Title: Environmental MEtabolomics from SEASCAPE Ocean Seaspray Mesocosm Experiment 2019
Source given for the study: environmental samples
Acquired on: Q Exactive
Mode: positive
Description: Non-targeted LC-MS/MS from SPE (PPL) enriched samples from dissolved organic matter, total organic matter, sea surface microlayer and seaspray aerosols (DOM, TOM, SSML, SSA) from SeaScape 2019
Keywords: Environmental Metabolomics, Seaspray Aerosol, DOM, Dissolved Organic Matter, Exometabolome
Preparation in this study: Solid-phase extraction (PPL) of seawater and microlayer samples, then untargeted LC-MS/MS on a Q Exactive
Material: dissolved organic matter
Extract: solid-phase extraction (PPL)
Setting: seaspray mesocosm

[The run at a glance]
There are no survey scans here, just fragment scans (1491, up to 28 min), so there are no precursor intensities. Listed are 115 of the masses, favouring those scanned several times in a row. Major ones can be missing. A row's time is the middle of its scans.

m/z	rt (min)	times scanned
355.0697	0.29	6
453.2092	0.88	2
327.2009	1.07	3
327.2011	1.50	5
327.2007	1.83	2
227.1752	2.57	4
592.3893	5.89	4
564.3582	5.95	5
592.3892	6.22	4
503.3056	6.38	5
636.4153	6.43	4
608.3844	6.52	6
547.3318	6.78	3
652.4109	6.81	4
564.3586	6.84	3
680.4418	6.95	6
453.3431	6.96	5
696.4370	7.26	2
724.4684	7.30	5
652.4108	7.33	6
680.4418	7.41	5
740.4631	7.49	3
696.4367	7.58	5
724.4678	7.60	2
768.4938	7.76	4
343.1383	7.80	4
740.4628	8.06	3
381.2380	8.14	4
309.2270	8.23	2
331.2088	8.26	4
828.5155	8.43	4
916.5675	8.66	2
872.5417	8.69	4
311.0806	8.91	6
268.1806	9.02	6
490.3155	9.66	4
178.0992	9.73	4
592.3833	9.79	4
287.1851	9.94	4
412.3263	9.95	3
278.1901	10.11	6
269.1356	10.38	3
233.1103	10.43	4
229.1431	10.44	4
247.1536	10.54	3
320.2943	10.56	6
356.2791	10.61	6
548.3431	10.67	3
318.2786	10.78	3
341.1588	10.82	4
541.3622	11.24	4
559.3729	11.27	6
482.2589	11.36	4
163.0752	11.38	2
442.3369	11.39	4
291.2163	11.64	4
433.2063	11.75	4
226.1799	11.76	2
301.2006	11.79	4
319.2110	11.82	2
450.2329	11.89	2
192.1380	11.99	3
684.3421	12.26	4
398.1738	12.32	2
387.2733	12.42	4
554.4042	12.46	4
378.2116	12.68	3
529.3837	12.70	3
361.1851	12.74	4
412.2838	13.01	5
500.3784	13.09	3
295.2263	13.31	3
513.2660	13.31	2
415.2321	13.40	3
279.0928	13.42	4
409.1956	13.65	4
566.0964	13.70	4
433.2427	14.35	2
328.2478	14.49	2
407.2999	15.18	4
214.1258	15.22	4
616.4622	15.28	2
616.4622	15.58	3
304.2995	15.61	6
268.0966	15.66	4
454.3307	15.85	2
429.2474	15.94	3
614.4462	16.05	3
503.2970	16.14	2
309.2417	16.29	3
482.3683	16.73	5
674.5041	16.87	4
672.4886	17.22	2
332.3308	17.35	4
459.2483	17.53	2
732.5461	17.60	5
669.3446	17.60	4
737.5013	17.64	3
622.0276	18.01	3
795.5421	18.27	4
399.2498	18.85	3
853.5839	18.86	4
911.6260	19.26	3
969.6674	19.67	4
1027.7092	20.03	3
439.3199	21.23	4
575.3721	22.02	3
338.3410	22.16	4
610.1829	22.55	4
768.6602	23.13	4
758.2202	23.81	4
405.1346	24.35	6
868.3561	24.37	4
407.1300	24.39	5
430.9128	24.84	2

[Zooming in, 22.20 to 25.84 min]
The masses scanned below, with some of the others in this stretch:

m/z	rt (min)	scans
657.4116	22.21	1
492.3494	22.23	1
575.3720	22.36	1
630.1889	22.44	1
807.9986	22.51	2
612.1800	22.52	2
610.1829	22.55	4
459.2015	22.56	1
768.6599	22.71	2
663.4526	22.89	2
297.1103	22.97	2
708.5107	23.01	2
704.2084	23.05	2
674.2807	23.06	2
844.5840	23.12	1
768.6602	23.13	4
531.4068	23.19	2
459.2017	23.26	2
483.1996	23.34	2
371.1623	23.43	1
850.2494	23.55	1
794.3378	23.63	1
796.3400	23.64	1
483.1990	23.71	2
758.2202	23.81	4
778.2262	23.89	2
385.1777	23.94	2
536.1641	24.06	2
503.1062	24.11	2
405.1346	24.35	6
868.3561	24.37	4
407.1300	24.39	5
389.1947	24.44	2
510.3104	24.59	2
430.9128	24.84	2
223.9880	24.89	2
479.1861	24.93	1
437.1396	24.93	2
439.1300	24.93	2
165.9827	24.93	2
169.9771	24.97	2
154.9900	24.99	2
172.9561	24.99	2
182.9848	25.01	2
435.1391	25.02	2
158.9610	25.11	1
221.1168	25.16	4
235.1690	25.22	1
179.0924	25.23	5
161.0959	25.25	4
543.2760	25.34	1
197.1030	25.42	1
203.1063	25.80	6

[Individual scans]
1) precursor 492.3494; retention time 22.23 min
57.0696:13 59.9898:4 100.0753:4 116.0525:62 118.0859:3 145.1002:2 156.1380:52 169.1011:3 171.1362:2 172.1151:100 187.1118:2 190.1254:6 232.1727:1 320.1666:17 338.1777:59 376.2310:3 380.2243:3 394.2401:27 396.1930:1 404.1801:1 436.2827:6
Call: Composition C29H50NO3S+; not identified further.
Peaks: 394.2401 C22H36NO3S+ loss of C7H14; 338.1777 C18H28NO3S+; 320.1666 C18H26NO2S+; 190.1254 C9H20NOS+; 172.1151 C9H18NS+; 156.1380 C9H18NO+; 116.0525 C5H10NS+; 100.0753 C5H10NO+; 59.9898 CH2NS+; 57.0696 C4H9+

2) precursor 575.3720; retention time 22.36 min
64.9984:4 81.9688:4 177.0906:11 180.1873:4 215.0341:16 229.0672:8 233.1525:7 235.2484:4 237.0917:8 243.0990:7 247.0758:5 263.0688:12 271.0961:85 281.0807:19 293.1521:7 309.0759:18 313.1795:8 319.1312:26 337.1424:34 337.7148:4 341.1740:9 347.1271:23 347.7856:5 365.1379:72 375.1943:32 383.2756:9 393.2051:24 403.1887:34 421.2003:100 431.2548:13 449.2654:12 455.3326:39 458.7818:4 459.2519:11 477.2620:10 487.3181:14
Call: Candidate ion formulas, none certain: C37H51O5+, score 0.68. Under C37H51O5+: peaks explained: 487.3181 C33H43O3+, 477.2620 C30H37O5+, 459.2519 C30H35O4+, 421.2003 C26H29O5+, 403.1887 C26H27O4+, 393.2051 C25H29O4+, 375.1943 C25H27O3+, 365.1379 C22H21O5+, 347.1271 C22H19O4+, 341.1740 C21H25O4+, 337.1424 C21H21O4+, 319.1312 C21H19O3+, 313.1795 C20H25O3+, 309.0759 C18H13O5+, 293.1521 C20H21O2+, 281.0807 C17H13O4+, 271.0961 C16H15O4+, 263.0688 C17H11O3+, 233.1525 C15H21O2+, 215.0341 C12H7O4+, 177.0906 C11H13O2+. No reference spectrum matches.

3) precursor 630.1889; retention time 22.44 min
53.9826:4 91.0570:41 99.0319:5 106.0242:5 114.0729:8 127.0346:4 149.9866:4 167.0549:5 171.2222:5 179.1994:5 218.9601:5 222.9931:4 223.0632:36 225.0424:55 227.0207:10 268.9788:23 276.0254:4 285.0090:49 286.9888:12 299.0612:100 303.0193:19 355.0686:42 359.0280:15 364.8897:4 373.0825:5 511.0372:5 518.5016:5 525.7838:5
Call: Reads as siloxane background ion.

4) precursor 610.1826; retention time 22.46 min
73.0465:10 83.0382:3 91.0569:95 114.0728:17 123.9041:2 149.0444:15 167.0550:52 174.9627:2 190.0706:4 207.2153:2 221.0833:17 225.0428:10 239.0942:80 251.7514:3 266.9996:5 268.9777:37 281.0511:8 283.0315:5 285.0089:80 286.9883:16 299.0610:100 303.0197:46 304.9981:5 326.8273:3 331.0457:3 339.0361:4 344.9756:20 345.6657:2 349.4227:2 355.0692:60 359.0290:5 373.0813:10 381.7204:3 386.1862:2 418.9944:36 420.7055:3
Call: Reads as siloxane background ion.

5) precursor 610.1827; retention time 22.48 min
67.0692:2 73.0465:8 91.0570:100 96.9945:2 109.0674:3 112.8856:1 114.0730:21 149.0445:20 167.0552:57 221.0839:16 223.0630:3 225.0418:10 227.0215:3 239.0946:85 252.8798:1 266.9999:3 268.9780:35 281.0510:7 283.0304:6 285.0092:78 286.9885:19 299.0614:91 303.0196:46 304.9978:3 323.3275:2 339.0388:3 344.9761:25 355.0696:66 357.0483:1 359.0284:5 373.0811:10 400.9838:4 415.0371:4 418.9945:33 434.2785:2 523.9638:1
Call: Reads as siloxane background ion.

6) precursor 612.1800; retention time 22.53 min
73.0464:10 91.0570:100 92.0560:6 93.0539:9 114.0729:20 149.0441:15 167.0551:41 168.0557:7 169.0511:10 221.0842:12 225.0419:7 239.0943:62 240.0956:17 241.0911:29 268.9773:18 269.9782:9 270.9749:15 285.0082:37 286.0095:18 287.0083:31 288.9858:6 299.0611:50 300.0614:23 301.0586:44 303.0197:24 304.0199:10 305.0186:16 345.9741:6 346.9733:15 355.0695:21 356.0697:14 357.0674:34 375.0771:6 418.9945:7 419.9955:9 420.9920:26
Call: Reads as siloxane background ion. This scan alone may not settle the call.

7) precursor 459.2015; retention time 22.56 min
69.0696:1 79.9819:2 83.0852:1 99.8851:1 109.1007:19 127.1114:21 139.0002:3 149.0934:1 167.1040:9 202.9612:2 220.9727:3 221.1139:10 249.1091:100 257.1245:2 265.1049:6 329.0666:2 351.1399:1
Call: Ion C20H36NaO8S+, likely [M+Na]+ of C20H36O8S; structure open.
Peaks: 265.1049 C12H18NaO5+; 249.1091 C12H18NaO4+; 221.1139 C11H18NaO3+; 167.1040 C8H16NaO2+; 127.1114 C8H15O+; 109.1007 C8H13+

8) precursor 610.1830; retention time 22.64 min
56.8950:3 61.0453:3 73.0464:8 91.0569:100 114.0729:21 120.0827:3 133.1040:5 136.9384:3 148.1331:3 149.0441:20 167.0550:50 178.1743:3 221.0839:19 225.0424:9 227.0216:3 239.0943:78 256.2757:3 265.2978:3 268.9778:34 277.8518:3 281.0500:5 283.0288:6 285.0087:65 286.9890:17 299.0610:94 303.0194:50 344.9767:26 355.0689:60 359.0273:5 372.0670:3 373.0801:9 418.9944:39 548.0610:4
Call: Reads as siloxane background ion.

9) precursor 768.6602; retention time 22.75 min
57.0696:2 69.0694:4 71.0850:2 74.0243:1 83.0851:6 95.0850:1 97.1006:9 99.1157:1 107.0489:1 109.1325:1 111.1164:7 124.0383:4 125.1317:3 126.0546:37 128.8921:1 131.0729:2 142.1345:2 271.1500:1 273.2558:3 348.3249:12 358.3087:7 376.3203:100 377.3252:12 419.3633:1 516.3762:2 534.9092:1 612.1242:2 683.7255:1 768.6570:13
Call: Tentative composition C48H86N3O4+.
Peaks: 768.6570 C48H86N3O4+ (precursor); 376.3203 C24H42NO2+; 358.3087 C24H40NO+; 348.3249 C23H42NO+; 126.0546 C6H8NO2+; 111.1164 C8H15+; 97.1006 C7H13+; 83.0851 C6H11+; 69.0694 C5H9+

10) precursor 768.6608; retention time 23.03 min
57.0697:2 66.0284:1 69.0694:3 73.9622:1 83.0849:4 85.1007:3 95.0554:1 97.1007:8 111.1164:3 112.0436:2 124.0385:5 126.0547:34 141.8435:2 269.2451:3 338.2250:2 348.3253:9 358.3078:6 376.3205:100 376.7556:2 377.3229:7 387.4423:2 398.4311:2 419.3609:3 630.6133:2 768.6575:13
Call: Tentative composition C48H86N3O4+.
Peaks: 768.6575 C48H86N3O4+ (precursor); 376.3205 C24H42NO2+; 348.3253 C23H42NO+; 126.0547 C6H8NO2+; 124.0385 C6H6NO2+; 97.1007 C7H13+; 83.0849 C6H11+

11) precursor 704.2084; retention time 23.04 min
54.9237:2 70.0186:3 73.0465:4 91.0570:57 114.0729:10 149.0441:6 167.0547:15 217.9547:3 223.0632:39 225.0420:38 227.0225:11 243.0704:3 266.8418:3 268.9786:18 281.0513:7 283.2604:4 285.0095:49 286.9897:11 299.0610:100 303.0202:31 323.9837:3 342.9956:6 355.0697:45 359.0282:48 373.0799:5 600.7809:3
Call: Reads as siloxane background ion.

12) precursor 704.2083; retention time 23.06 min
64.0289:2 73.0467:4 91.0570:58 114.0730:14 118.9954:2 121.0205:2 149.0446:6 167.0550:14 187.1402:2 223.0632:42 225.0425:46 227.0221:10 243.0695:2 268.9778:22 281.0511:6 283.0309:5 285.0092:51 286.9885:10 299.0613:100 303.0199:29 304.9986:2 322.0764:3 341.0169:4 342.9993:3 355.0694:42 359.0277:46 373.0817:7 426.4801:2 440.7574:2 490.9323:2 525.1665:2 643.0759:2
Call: Reads as siloxane background ion.

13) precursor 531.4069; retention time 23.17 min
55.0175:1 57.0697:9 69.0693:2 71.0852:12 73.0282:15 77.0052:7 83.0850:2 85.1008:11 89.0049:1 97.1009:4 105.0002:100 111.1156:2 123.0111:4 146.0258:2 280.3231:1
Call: [M+H]+ of C30H58O5S; probably CCCCCCCCCCCCOC(=O)CCSCCC(=O)OCCCCCCC(O)CCCCC or a near isomer. Class: Carboxylic acids and derivatives.
Peaks: 123.0111 C3H7O3S+; 105.0002 C3H5O2S+; 97.1009 C7H13+; 85.1008 C6H13+; 77.0052 C2H5OS+; 73.0282 C3H5O2+; 71.0852 C5H11+; 57.0697 C4H9+

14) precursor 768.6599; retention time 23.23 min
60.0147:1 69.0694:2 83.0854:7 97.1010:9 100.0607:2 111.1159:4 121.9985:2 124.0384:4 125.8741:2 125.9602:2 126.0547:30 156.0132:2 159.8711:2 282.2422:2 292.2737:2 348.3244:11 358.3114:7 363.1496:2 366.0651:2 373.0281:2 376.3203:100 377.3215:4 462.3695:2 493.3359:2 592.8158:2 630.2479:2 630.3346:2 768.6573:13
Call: Tentative composition C48H86N3O4+.
Peaks: 768.6573 C48H86N3O4+ (precursor); 376.3203 C24H42NO2+; 348.3244 C23H42NO+; 126.0547 C6H8NO2+; 124.0384 C6H6NO2+; 111.1159 C8H15+; 97.1010 C7H13+; 83.0854 C6H11+

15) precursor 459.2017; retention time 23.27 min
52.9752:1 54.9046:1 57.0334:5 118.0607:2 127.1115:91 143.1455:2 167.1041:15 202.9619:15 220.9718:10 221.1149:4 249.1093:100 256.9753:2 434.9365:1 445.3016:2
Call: Ion C20H36NaO8S+, likely [M+Na]+ of C20H36O8S; structure open.
Peaks: 249.1093 C12H18NaO4+; 221.1149 C11H18NaO3+; 220.9718 C4H6NaO7S+; 202.9619 C4H4NaO6S+; 167.1041 C8H16NaO2+; 127.1115 C8H15O+; 57.0334 C3H5O+

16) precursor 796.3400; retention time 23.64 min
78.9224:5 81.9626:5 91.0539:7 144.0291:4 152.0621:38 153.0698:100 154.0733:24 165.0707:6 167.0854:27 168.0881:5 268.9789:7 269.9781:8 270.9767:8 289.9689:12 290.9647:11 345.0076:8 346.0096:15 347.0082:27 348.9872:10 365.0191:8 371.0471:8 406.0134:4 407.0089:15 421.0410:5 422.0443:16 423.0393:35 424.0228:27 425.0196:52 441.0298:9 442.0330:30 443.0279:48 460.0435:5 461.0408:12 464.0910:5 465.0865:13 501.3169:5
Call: Low-mass fragments fit 167.0854 C13H11+, 153.0698 C12H9+, 91.0539 C7H7+. Formula: undetermined. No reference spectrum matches.

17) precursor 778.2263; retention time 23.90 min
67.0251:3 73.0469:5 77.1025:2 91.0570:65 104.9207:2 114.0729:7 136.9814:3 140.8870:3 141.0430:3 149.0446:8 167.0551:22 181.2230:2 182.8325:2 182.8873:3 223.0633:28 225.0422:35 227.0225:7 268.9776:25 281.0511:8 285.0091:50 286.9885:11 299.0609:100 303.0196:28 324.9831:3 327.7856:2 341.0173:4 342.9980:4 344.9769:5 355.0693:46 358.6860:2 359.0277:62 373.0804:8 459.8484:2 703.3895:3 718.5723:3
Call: Reads as siloxane background ion.

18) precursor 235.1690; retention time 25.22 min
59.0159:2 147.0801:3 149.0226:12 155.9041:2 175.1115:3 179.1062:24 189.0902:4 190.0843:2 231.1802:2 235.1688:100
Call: Composition C15H23O2+; not identified further.
Peaks: 235.1688 C15H23O2+ (precursor); 179.1062 C11H15O2+ loss of C4H8; 175.1115 C12H15O+ loss of C3H8O; 147.0801 C10H11O+ loss of C5H12O

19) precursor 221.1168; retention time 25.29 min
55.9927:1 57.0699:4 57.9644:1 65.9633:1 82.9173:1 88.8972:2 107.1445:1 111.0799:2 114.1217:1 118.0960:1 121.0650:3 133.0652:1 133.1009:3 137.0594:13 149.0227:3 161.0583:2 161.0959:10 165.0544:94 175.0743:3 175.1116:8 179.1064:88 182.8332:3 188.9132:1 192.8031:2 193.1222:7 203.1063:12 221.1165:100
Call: Composition C13H17O3+; not identified further.
Peaks: 221.1165 C13H17O3+ (precursor); 203.1063 C13H15O2+ loss of H2O; 193.1222 C12H17O2+ loss of CO; 179.1064 C11H15O2+ loss of C2H2O; 175.1116 C12H15O+ loss of CH2O2; 165.0544 C9H9O3+ loss of C4H8; 161.0959 C11H13O+ loss of C2H4O2; 137.0594 C8H9O2+ loss of C5H8O; 57.0699 C4H9+

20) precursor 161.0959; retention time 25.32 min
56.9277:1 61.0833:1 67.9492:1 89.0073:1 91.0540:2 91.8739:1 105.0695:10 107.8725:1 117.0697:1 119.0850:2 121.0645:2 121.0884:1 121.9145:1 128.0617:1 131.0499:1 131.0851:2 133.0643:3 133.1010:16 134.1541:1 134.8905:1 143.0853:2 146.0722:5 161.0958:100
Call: Composition C11H13O+; not identified further.
Peaks: 161.0958 C11H13O+ (precursor); 146.0722 C10H10O+•; 143.0853 C11H11+ loss of H2O; 133.1010 C10H13+ loss of CO; 133.0643 C9H9O+ loss of C2H4; 131.0851 C10H11+ loss of CH2O; 121.0645 C8H9O+ loss of C3H4; 119.0850 C9H11+ loss of C2H2O; 117.0697 C9H9+ loss of C2H4O; 105.0695 C8H9+ loss of C3H4O; 91.0540 C7H7+ loss of C4H6O

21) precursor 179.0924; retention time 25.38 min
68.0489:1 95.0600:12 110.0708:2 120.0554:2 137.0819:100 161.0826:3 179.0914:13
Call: Composition C8H11N4O+; not identified further.
Peaks: 179.0914 C8H11N4O+ (precursor); 137.0819 C6H9N4+ loss of C2H2O; 95.0600 C5H7N2+ loss of C3H4N2O

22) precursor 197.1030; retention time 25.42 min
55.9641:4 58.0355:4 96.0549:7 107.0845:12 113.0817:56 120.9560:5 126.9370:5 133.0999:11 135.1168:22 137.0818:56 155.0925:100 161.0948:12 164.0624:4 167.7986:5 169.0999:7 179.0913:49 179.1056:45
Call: Ion C8H13N4O2+, likely [M+H]+ of C8H12N4O2; structure open.
Peaks: 179.0913 C8H11N4O+ loss of H2O; 155.0925 C6H11N4O+ loss of C2H2O; 137.0818 C6H9N4+ loss of C2H4O2; 113.0817 C4H9N4+ loss of C4H4O2; 96.0549 C4H6N3+

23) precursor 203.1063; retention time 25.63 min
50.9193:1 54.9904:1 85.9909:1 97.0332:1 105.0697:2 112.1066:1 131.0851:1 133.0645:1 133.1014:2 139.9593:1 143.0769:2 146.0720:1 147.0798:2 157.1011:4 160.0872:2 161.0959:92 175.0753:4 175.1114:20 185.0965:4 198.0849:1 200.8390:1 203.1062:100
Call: Composition C13H15O2+; not identified further.
Peaks: 203.1062 C13H15O2+ (precursor); 185.0965 C13H13O+ loss of H2O; 175.1114 C12H15O+ loss of CO; 175.0753 C11H11O2+ loss of C2H4; 161.0959 C11H13O+ loss of C2H2O

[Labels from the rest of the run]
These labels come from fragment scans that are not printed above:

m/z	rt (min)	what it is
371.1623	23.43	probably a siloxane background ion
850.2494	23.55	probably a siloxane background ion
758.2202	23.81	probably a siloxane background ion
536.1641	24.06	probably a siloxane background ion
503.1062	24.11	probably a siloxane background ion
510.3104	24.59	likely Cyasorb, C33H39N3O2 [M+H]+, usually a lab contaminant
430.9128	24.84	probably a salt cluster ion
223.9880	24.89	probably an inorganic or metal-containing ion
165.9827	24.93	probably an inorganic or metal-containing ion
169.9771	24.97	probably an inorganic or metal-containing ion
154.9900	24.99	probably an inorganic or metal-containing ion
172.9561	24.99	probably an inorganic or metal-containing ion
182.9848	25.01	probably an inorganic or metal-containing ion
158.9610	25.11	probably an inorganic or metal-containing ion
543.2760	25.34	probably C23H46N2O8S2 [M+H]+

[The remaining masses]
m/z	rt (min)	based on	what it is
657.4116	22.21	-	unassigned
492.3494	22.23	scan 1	C29H50NO3S+
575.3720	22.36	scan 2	unassigned
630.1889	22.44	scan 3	probably a siloxane background ion
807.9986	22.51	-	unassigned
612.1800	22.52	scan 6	probably a siloxane background ion
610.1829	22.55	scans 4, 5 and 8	probably a siloxane background ion
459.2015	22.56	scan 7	probably C20H36O8S [M+Na]+
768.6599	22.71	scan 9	tentatively C48H86N3O4+
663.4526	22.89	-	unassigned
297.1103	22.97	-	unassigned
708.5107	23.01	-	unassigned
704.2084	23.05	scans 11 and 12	probably a siloxane background ion
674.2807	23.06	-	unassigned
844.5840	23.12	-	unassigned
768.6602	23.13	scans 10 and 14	tentatively C48H86N3O4+
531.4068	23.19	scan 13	likely CCCCCCCCCCCCOC(=O)CCSCCC(=O)OCCCCCCC(O)CCCCC or an isomer, C30H58O5S [M+H]+, usually a lab contaminant
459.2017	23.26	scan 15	probably C20H36O8S [M+Na]+
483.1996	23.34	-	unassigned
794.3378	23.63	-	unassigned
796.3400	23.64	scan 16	unassigned
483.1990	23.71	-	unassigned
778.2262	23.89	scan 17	probably a siloxane background ion
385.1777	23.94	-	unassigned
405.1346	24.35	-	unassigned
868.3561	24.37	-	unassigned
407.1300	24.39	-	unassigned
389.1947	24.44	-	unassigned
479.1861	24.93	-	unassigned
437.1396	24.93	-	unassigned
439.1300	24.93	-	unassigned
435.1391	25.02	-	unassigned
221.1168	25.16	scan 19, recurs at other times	C13H17O3+ (perhaps background, or a peak's tail)
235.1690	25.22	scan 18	C15H23O2+
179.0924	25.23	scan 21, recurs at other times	C8H11N4O+ (perhaps background, or a peak's tail)
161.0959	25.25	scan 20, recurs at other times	C11H13O+ (perhaps background, or a peak's tail)
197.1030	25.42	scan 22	probably C8H12N4O2 [M+H]+
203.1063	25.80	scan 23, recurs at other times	C13H15O2+ (perhaps background, or a peak's tail)